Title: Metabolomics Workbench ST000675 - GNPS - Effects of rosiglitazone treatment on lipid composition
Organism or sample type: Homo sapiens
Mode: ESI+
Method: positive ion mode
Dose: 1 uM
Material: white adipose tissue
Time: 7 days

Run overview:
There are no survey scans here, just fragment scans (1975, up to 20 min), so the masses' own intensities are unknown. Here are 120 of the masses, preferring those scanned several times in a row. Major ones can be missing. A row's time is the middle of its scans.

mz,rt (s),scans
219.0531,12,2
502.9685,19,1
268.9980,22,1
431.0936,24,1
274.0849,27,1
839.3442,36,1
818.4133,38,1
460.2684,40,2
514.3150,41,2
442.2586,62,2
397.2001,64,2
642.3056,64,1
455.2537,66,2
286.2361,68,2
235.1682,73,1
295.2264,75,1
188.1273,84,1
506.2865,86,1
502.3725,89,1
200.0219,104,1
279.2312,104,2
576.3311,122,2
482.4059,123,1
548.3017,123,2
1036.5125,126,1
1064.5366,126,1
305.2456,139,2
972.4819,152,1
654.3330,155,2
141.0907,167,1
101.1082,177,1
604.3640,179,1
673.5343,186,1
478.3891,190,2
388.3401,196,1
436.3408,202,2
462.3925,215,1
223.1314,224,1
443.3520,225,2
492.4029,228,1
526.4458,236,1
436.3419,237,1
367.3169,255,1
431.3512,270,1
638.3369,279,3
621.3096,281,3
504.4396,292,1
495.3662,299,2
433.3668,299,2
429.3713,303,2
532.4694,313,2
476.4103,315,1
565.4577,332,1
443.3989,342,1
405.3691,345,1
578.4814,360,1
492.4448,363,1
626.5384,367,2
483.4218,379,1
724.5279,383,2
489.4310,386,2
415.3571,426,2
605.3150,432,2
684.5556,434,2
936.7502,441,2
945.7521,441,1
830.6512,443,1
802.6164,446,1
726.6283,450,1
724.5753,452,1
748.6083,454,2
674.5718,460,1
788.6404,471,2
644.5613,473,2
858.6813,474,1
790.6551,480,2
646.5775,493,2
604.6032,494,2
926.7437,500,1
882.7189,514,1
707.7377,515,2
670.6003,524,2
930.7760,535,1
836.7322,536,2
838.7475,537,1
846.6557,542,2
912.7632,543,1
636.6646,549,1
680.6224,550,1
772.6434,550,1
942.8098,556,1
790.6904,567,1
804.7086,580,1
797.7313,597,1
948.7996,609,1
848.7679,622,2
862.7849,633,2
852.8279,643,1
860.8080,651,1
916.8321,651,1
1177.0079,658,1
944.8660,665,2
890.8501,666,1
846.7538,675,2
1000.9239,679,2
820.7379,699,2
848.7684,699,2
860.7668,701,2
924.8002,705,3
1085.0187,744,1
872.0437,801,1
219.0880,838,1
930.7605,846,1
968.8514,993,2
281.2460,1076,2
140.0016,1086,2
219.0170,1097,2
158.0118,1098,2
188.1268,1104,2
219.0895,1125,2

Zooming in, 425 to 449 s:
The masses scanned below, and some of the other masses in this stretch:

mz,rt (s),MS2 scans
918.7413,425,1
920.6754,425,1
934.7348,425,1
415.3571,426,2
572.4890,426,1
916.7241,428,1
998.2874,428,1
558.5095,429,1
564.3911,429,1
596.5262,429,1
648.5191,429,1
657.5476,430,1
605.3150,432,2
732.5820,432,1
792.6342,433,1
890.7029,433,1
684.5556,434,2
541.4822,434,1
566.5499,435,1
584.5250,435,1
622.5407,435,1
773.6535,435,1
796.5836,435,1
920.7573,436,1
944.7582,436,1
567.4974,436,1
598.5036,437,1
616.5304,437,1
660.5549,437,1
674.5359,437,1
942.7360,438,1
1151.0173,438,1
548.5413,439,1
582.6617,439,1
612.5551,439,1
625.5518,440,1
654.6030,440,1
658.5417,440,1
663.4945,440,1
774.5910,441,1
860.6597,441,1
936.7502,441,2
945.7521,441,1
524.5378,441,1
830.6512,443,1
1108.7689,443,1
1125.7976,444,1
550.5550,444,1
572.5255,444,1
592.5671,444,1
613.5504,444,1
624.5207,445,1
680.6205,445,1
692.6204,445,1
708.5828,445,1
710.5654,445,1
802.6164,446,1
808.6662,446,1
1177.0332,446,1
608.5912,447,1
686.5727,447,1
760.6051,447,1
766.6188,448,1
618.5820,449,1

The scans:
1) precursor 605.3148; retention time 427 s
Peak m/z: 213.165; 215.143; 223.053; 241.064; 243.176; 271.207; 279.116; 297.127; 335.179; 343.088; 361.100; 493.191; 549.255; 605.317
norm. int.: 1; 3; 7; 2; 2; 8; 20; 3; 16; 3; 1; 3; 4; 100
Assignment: Level 3: C33H50O6P2 | [M+H]+ | Bis (2,4-di-tert-butylphenyl) pentaerythritol diphosphite or isomer | CC(C)(C)c1ccc(OP2OCC3(CO2)COP(Oc2ccc(C(C)(C)C)cc2C(C)(C)C)OC3)c(C(C)(C)C)c1.
Peak assignments:
605.317: C33H51O6P2+ precursor
335.179: C19H28O3P+
271.207: C19H27O+
243.176: C17H23O+
215.143: C15H19O+
213.165: C16H21+

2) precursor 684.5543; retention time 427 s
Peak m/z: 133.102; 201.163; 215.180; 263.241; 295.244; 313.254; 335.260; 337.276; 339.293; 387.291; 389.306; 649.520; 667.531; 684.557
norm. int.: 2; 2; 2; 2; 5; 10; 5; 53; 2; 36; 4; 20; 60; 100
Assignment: Fragments are those of a diacylglycerol. Mass fits DG 18:2_22:5, C43H70O5, as [M+NH4]+.
Peak assignments:
684.557: C43H74NO5+ precursor
667.531: C43H71O5+ (NH3 lost)
649.520: C43H69O4+ (H2O + NH3 lost)
389.306: C25H41O3+
387.291: C25H39O3+
337.276: C21H37O3+
335.260: C21H35O3+
313.254: C22H33O+
295.244: C22H31+
215.180: C16H23+

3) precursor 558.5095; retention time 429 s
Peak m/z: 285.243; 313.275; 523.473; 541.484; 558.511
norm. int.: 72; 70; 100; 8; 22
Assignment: [M+NH4]+ of DG 14:0_16:0, C33H64O5 (rule-based lipid annotation).
Peak assignments:
558.511: C33H68NO5+ precursor
541.484: C33H65O5+ (NH3 lost)
523.473: C33H63O4+ (H2O + NH3 lost)
313.275: C19H37O3+
285.243: C17H33O3+

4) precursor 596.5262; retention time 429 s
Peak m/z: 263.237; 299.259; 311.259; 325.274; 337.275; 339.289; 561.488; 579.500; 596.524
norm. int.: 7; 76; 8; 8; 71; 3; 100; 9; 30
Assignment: [M+NH4]+ of DG 15:0_18:2, C36H66O5 (rule-based lipid annotation). Chain lengths come from the fragments; sn-positions and double-bond positions are open.
Peak assignments:
596.524: C36H70NO5+ precursor
579.500: C36H67O5+ (NH3 lost)
561.488: C36H65O4+ (H2O + NH3 lost)
337.275: C21H37O3+
325.274: C20H37O3+
311.259: C19H35O3+
299.259: C18H35O3+
263.237: C18H31O+

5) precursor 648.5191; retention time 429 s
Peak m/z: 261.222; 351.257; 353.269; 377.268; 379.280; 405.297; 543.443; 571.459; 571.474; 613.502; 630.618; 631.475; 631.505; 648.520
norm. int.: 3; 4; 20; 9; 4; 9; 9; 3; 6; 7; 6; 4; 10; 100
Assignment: Ion formula probably C39H70NO6+. Estimated probability 0.89. Likely class: Glycerolipids. A better scan would help confirm this.
Peak assignments:
648.520: C39H70NO6+ precursor
571.474: C37H63O4+ (C2H7NO2 lost)
543.443: C35H59O4+
405.297: C25H41O4+
377.268: C23H37O4+
353.269: C21H37O4+
261.222: C18H29O+

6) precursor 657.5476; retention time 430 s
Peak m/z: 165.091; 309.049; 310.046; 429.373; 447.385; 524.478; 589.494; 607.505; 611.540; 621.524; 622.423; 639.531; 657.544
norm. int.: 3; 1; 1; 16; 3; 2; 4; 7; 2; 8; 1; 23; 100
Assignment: Tentative formulas, best first: C42H73O5+ 0.49. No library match.

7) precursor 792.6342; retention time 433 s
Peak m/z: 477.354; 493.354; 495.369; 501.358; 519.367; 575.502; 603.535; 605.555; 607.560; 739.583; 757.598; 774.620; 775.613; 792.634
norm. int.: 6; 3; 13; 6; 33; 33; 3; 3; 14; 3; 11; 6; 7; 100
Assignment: Neutral losses: NH3 to 775.613, H2O + NH3 to 757.598. Formula: undetermined. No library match.

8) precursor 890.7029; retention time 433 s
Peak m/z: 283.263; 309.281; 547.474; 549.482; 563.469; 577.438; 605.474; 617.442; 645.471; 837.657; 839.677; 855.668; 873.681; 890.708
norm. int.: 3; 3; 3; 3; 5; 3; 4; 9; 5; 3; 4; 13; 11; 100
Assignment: Neutral losses: NH3 to 873.681, H2O + NH3 to 855.668. Formula: undetermined. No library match.

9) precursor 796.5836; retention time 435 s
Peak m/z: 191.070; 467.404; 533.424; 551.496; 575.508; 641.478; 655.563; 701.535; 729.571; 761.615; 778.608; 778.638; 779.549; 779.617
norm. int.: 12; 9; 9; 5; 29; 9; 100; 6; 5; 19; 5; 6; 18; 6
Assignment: [M+H]+ of PE 40:4, C45H82NO8P (rule-based lipid annotation). Sum composition; the individual chains are not resolved.
Peak assignments:
575.508: C37H67O4+
533.424: C33H57O5+
191.070: C11H11O3+

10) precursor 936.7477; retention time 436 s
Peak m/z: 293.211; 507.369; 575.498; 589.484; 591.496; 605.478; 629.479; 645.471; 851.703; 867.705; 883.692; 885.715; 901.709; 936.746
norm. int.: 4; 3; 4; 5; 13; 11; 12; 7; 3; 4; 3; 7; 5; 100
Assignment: Neutral losses: H2O + NH3 to 901.709. Formula: undetermined. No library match.

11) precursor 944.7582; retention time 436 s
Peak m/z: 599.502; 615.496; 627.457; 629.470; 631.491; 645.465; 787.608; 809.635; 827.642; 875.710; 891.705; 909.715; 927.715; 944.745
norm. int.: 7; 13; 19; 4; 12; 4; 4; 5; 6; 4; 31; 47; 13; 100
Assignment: Ion formula probably C57H102NO9+.
Peak assignments:
909.715: C57H97O8+ (H2O + NH3 lost)
891.705: C57H95O7+ (2 H2O + NH3 lost)
827.642: C51H87O8+
787.608: C48H83O8+
631.491: C39H67O6+
615.496: C39H67O5+
599.502: C39H67O4+

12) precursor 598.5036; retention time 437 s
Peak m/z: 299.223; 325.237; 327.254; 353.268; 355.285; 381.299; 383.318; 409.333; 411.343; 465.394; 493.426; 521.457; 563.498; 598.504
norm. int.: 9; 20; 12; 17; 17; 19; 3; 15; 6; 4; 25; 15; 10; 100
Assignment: [M+NH4]+ of TG 32:1, C35H64O6 (rule-based lipid annotation).
Peak assignments:
598.504: C35H68NO6+ precursor
521.457: C33H61O4+ (C2H7NO2 lost)
493.426: C31H57O4+
465.394: C29H53O4+
409.333: C25H45O4+
383.318: C23H43O4+
381.299: C23H41O4+
355.285: C21H39O4+
353.268: C21H37O4+
327.254: C19H35O4+
325.237: C19H33O4+
299.223: C17H31O4+

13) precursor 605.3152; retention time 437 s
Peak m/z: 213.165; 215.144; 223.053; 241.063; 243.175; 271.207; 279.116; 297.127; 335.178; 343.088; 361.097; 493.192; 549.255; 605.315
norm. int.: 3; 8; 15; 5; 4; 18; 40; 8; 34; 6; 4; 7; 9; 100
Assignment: C33H50O6P2, [M+H]+: Bis (2,4-di-tert-butylphenyl) pentaerythritol diphosphite or an isomer (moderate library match). CC(C)(C)c1ccc(OP2OCC3(CO2)COP(Oc2ccc(C(C)(C)C)cc2C(C)(C)C)OC3)c(C(C)(C)C)c1.
Peak assignments:
605.315: C33H51O6P2+ precursor
335.178: C19H28O3P+
271.207: C19H27O+
243.175: C17H23O+
215.144: C15H19O+
213.165: C16H21+

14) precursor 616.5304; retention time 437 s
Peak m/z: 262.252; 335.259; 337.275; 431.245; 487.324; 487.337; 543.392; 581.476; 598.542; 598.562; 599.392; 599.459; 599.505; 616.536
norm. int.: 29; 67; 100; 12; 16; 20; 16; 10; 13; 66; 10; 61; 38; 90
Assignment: Ion formula probably C39H70NO4+. Estimated probability 0.74.
Peak assignments:
616.536: C39H70NO4+ precursor
599.505: C39H67O4+ (NH3 lost)
337.275: C21H37O3+
335.259: C21H35O3+
262.252: C18H32N+

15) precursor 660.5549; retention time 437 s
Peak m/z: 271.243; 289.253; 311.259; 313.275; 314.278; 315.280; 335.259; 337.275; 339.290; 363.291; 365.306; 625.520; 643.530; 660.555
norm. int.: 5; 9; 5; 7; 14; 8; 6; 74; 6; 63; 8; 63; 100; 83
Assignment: [M+NH4]+ of DG 18:2_20:3, C41H70O5 (rule-based lipid annotation). Chain lengths come from the fragments; sn-positions and double-bond positions are open.
Peak assignments:
660.555: C41H74NO5+ precursor
643.530: C41H71O5+ (NH3 lost)
625.520: C41H69O4+ (H2O + NH3 lost)
365.306: C23H41O3+
363.291: C23H39O3+
339.290: C21H39O3+
337.275: C21H37O3+
335.259: C21H35O3+
313.275: C19H37O3+
311.259: C19H35O3+
289.253: C20H33O+
271.243: C20H31+

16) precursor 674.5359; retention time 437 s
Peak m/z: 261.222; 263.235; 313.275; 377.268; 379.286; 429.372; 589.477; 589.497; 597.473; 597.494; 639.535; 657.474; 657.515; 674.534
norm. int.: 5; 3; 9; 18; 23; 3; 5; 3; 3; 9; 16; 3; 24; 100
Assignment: Ion formula probably C41H72NO6+.
Peak assignments:
674.534: C41H72NO6+ precursor
657.515: C41H69O6+ (NH3 lost)
597.494: C39H65O4+ (C2H7NO2 lost)
429.372: C29H49O2+
379.286: C23H39O4+
377.268: C23H37O4+
313.275: C19H37O3+
261.222: C18H29O+

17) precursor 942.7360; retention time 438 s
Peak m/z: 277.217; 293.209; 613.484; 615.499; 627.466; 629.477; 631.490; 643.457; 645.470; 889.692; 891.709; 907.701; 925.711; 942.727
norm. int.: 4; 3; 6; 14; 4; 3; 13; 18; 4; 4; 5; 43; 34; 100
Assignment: Neutral losses: NH3 to 925.711, H2O + NH3 to 907.701. Formula: undetermined. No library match.

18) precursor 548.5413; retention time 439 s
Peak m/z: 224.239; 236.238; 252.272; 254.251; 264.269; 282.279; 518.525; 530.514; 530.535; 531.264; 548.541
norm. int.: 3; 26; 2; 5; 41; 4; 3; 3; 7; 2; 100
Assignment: [M+H-H2O]+ of Cer 36:1;O2, C36H71NO3 (rule-based lipid annotation). Only the total of carbons and double bonds is known.
Peak assignments:
548.541: C36H70NO2+ precursor
530.535: C36H68NO+ (H2O lost)
282.279: C18H36NO+
264.269: C18H34N+
236.238: C16H30N+
224.239: C15H30N+

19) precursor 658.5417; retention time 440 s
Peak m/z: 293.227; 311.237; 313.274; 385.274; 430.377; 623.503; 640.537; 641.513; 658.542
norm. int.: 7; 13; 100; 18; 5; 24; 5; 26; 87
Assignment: Lipid: DG 16:0_22:6 (C41H68O5, [M+NH4]+). Double-bond positions are not determined.
Peak assignments:
658.542: C41H72NO5+ precursor
641.513: C41H69O5+ (NH3 lost)
640.537: C41H70NO4+ (H2O lost)
623.503: C41H67O4+ (H2O + NH3 lost)
385.274: C25H37O3+
313.274: C19H37O3+
311.237: C22H31O+
293.227: C22H29+

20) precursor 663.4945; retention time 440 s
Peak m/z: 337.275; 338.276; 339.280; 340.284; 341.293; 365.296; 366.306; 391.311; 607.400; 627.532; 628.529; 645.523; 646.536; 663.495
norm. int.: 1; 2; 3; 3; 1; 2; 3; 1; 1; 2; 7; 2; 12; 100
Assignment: Comes out with scan 19, and together they fit one molecule, C41H68O5, as [M+NH4]+ there and [M+Na]+ here. So this ion is probably C41H68NaO5+.

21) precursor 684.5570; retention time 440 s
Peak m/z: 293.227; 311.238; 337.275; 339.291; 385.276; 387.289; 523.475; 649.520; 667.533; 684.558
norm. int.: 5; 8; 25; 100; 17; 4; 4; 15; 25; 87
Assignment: Fragments are those of a diacylglycerol. Mass fits DG 18:1_22:6, C43H70O5, as [M+NH4]+. Double-bond positions are not determined.
Peak assignments:
684.558: C43H74NO5+ precursor
667.533: C43H71O5+ (NH3 lost)
649.520: C43H69O4+ (H2O + NH3 lost)
523.475: C33H63O4+
385.276: C25H37O3+
339.291: C21H39O3+
337.275: C21H37O3+
311.238: C22H31O+
293.227: C22H29+

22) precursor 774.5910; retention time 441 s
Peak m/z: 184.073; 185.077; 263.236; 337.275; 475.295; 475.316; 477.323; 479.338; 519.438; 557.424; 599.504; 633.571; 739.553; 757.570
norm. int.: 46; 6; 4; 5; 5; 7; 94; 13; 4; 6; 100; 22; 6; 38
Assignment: Neutral losses: NH3 to 757.570, C2H8NO4P to 633.571. Formula: undetermined. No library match.

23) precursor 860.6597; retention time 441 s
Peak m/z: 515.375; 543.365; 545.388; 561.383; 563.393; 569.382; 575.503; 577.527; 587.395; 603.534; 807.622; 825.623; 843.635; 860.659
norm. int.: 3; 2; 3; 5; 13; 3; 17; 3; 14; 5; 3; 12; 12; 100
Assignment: Neutral losses: NH3 to 843.635, H2O + NH3 to 825.623. Formula: undetermined. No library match.

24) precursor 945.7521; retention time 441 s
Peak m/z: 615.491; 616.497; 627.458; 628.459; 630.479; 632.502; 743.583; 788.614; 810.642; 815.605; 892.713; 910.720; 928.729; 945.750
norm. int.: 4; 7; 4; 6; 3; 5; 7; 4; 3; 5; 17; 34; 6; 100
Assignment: Ion formula probably C57H102NO9+. The selected precursor is its M+1 isotope peak. Estimated probability 0.68.

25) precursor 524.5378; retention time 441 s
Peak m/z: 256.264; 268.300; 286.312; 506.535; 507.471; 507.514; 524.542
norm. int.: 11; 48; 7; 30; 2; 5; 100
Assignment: Likely formula C34H69NO2 ([M+H]+, ion C34H70NO2+). Estimated probability 0.97.
Peak assignments:
524.542: C34H70NO2+ precursor
507.514: C34H67O2+ (NH3 lost)
286.312: C18H40NO+
268.300: C18H38N+
256.264: C16H34NO+

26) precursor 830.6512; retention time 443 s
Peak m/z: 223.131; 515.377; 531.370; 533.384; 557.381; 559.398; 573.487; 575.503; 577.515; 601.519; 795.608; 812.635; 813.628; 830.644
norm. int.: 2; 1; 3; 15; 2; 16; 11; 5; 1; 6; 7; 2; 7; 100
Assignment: A weak lead: HexCer 42:3;O2, C48H89NO8, [M+Na]+. This ion alone may not settle the call. Estimated probability 0.51.
Peak assignments:
830.644: C48H89NNaO8+ precursor
813.628: C48H86NaO8+ (NH3 lost)
812.635: C48H87NNaO7+ (H2O lost)
559.398: C32H56NaO6+
557.381: C32H54NaO6+
531.370: C30H52NaO6+

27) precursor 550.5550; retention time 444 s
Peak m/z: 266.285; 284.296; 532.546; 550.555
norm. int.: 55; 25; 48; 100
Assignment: Likely formula C36H71NO2 ([M+H]+, ion C36H72NO2+). Estimated probability 0.77.
Chance of each structure for C36H71NO2 [M+H]+:
N-[(E,2S,3R)-3-hydroxyoctadec-4-en-2-yl]octadecanamide, CCCCCCCCCCCCCC=CC(O)C(C)NC(=O)CCCCCCCCCCCCCCCCC: 0.06
other: 0.94
Peak assignments:
550.555: C36H72NO2+ precursor
532.546: C36H70NO+ (H2O lost)
284.296: C18H38NO+
266.285: C18H36N+

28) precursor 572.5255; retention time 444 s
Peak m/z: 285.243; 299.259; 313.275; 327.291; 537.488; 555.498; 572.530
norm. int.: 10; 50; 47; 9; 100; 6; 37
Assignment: Fragments are those of a diacylglycerol. Mass fits DG 15:0_16:0, C34H66O5, as [M+NH4]+.
Peak assignments:
572.530: C34H70NO5+ precursor
555.498: C34H67O5+ (NH3 lost)
537.488: C34H65O4+ (H2O + NH3 lost)
327.291: C20H39O3+
313.275: C19H37O3+
299.259: C18H35O3+
285.243: C17H33O3+

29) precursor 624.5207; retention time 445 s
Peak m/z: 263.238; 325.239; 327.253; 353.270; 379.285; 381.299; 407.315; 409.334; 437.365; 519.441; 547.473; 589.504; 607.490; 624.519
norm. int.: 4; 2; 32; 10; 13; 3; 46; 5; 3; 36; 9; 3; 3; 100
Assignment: Level 3: TG 34:2 | C37H66O6 | [M+NH4]+.
Peak assignments:
624.519: C37H70NO6+ precursor
607.490: C37H67O6+ (NH3 lost)
547.473: C35H63O4+ (C2H7NO2 lost)
519.441: C33H59O4+
437.365: C27H49O4+
409.334: C25H45O4+
407.315: C25H43O4+
381.299: C23H41O4+
379.285: C23H39O4+
353.270: C21H37O4+
327.253: C19H35O4+
325.239: C19H33O4+
263.238: C18H31O+

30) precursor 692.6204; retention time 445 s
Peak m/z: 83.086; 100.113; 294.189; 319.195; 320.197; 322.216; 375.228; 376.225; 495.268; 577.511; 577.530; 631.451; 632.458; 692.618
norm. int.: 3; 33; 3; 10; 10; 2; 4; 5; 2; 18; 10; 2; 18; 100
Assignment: By mass alone: 100.113 C6H14N+, 83.086 C6H11+. Formula: undetermined. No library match.

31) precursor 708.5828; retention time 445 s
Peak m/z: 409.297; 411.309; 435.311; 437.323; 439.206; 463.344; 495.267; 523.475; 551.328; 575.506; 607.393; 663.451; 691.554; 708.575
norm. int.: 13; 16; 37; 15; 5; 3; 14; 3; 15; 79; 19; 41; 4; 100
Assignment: Likely formula C42H74O7 ([M+NH4]+, ion C42H78NO7+). Estimated probability 0.93. Likely class: Glycerolipids.
Peak assignments:
708.575: C42H78NO7+ precursor
691.554: C42H75O7+ (NH3 lost)
575.506: C37H67O4+
463.344: C28H47O5+
435.311: C26H43O5+
411.309: C24H43O5+
409.297: C24H41O5+

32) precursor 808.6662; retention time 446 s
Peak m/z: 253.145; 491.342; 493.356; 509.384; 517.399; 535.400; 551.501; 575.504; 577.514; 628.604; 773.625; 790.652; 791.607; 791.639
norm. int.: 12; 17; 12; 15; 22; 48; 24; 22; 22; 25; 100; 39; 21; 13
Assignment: Comes out with scan 26, and the two masses fit one molecule, C48H89NO8, as [M+Na]+ there and [M+H]+ here. Probably HexCer 42:3;O2, C48H89NO8, as [M+H]+. Estimated probability 0.74.
Peak assignments:
791.639: C48H87O8+ (NH3 lost)
790.652: C48H88NO7+ (H2O lost)
773.625: C48H85O7+ (H2O + NH3 lost)
628.604: C42H78NO2+
575.504: C37H67O4+
551.501: C35H67O4+
535.400: C32H55O6+
509.384: C30H53O6+
493.356: C29H49O6+
253.145: C14H21O4+

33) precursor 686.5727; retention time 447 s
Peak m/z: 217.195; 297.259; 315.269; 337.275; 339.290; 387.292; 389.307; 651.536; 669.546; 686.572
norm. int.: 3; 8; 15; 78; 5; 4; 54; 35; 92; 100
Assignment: [M+NH4]+ of DG 18:2_22:4, C43H72O5 (rule-based lipid annotation). Double-bond positions are not determined.
Peak assignments:
686.572: C43H76NO5+ precursor
669.546: C43H73O5+ (NH3 lost)
651.536: C43H71O4+ (H2O + NH3 lost)
389.307: C25H41O3+
387.292: C25H39O3+
339.290: C21H39O3+
337.275: C21H37O3+
315.269: C22H35O+
297.259: C22H33+

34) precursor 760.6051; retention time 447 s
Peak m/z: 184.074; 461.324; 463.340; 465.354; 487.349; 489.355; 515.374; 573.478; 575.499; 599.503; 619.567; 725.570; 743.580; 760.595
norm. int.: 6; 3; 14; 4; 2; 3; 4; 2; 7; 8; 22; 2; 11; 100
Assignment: Neutral losses: NH3 to 743.580, H2O + NH3 to 725.570. Formula: undetermined. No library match.

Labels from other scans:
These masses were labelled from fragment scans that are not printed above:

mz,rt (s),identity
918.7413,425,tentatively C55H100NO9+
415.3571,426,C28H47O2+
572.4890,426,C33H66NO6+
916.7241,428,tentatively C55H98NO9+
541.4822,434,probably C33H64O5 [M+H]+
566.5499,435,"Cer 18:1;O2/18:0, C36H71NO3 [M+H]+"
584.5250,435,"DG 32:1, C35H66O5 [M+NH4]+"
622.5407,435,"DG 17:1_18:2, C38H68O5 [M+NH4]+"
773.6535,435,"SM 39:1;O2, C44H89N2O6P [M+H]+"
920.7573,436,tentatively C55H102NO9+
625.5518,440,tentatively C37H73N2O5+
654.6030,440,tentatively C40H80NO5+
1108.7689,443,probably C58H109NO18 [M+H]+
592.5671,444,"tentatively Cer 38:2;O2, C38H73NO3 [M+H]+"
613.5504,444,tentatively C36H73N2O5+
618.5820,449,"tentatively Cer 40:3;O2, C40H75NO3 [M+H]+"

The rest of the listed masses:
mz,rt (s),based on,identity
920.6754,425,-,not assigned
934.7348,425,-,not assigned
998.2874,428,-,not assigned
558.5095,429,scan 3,"DG 14:0_16:0, C33H64O5 [M+NH4]+"
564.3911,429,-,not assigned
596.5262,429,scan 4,"DG 15:0_18:2, C36H66O5 [M+NH4]+"
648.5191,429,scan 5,tentatively C39H70NO6+
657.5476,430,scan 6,not assigned
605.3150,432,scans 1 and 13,"tentatively Bis (2,4-di-tert-butylphenyl) pentaerythritol diphosphite or an isomer, C33H50O6P2 [M+H]+, usually a lab contaminant"
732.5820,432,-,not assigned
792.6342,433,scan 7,not assigned
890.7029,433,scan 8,not assigned
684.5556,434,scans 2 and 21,"DG 18:2_22:5, C43H70O5 [M+NH4]+"
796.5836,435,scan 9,"PE 40:4, C45H82NO8P [M+H]+"
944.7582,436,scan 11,tentatively C57H102NO9+
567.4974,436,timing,probably [M+H]+ of the molecule that gives 584.5250 (DG 32:1)
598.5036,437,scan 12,"TG 32:1, C35H64O6 [M+NH4]+"
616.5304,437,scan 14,tentatively C39H70NO4+
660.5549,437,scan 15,"DG 18:2_20:3, C41H70O5 [M+NH4]+"
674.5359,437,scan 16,tentatively C41H72NO6+
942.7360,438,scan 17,not assigned
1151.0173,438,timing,probably [2M+NH4]+ of the molecule that gives 584.5250 (DG 32:1)
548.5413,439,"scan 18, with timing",probably [M+H-H2O]+ of the molecule that gives 566.5499 (Cer 18:1;O2/18:0)
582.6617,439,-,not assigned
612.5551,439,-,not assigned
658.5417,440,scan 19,"DG 16:0_22:6, C41H68O5 [M+NH4]+"
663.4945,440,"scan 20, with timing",probably [M+Na]+ of the molecule that gives 658.5417 (DG 16:0_22:6)
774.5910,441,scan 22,not assigned
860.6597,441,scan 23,not assigned
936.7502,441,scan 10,not assigned
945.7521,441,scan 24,perhaps an isotope peak of C57H102NO9+
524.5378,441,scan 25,probably C34H69NO2 [M+H]+
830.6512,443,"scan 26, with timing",probably [M+Na]+ of the molecule that gives 808.6662 (likely HexCer 42:3;O2)
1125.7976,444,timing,probably [M+NH4]+ of the molecule that gives 1108.7689 (C58H109NO18)
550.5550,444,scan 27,probably C36H71NO2 [M+H]+
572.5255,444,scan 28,"DG 15:0_16:0, C34H66O5 [M+NH4]+"
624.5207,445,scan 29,"TG 34:2, C37H66O6 [M+NH4]+"
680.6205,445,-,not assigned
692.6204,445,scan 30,not assigned
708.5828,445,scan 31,probably C42H74O7 [M+NH4]+
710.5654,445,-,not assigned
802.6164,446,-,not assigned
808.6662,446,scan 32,"likely HexCer 42:3;O2, C48H89NO8 [M+H]+"
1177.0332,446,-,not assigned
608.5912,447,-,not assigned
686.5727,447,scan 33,"DG 18:2_22:4, C43H72O5 [M+NH4]+"
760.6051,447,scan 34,not assigned
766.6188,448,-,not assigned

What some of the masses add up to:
- At 435 s, 2 masses probably come from one molecule, Cer 18:1;O2/18:0 (C36H71NO3): 566.5499 [M+H]+ and 548.5413 [M+H-H2O]+.
- At 435 s, 3 masses probably come from one molecule, DG 32:1 (C35H66O5): 584.5250 [M+NH4]+, 567.4974 [M+H]+ and 1151.0173 [2M+NH4]+.
- At 440 s, 2 masses probably come from one molecule, DG 16:0_22:6 (C41H68O5): 658.5417 [M+NH4]+ and 663.4945 [M+Na]+.
- At 443 s, 2 masses probably come from one molecule, C58H109NO18: 1108.7689 [M+H]+ and 1125.7976 [M+NH4]+.
- At 446 s, 2 masses probably come from one molecule, likely HexCer 42:3;O2 (C48H89NO8): 808.6662 [M+H]+ and 830.6512 [M+Na]+.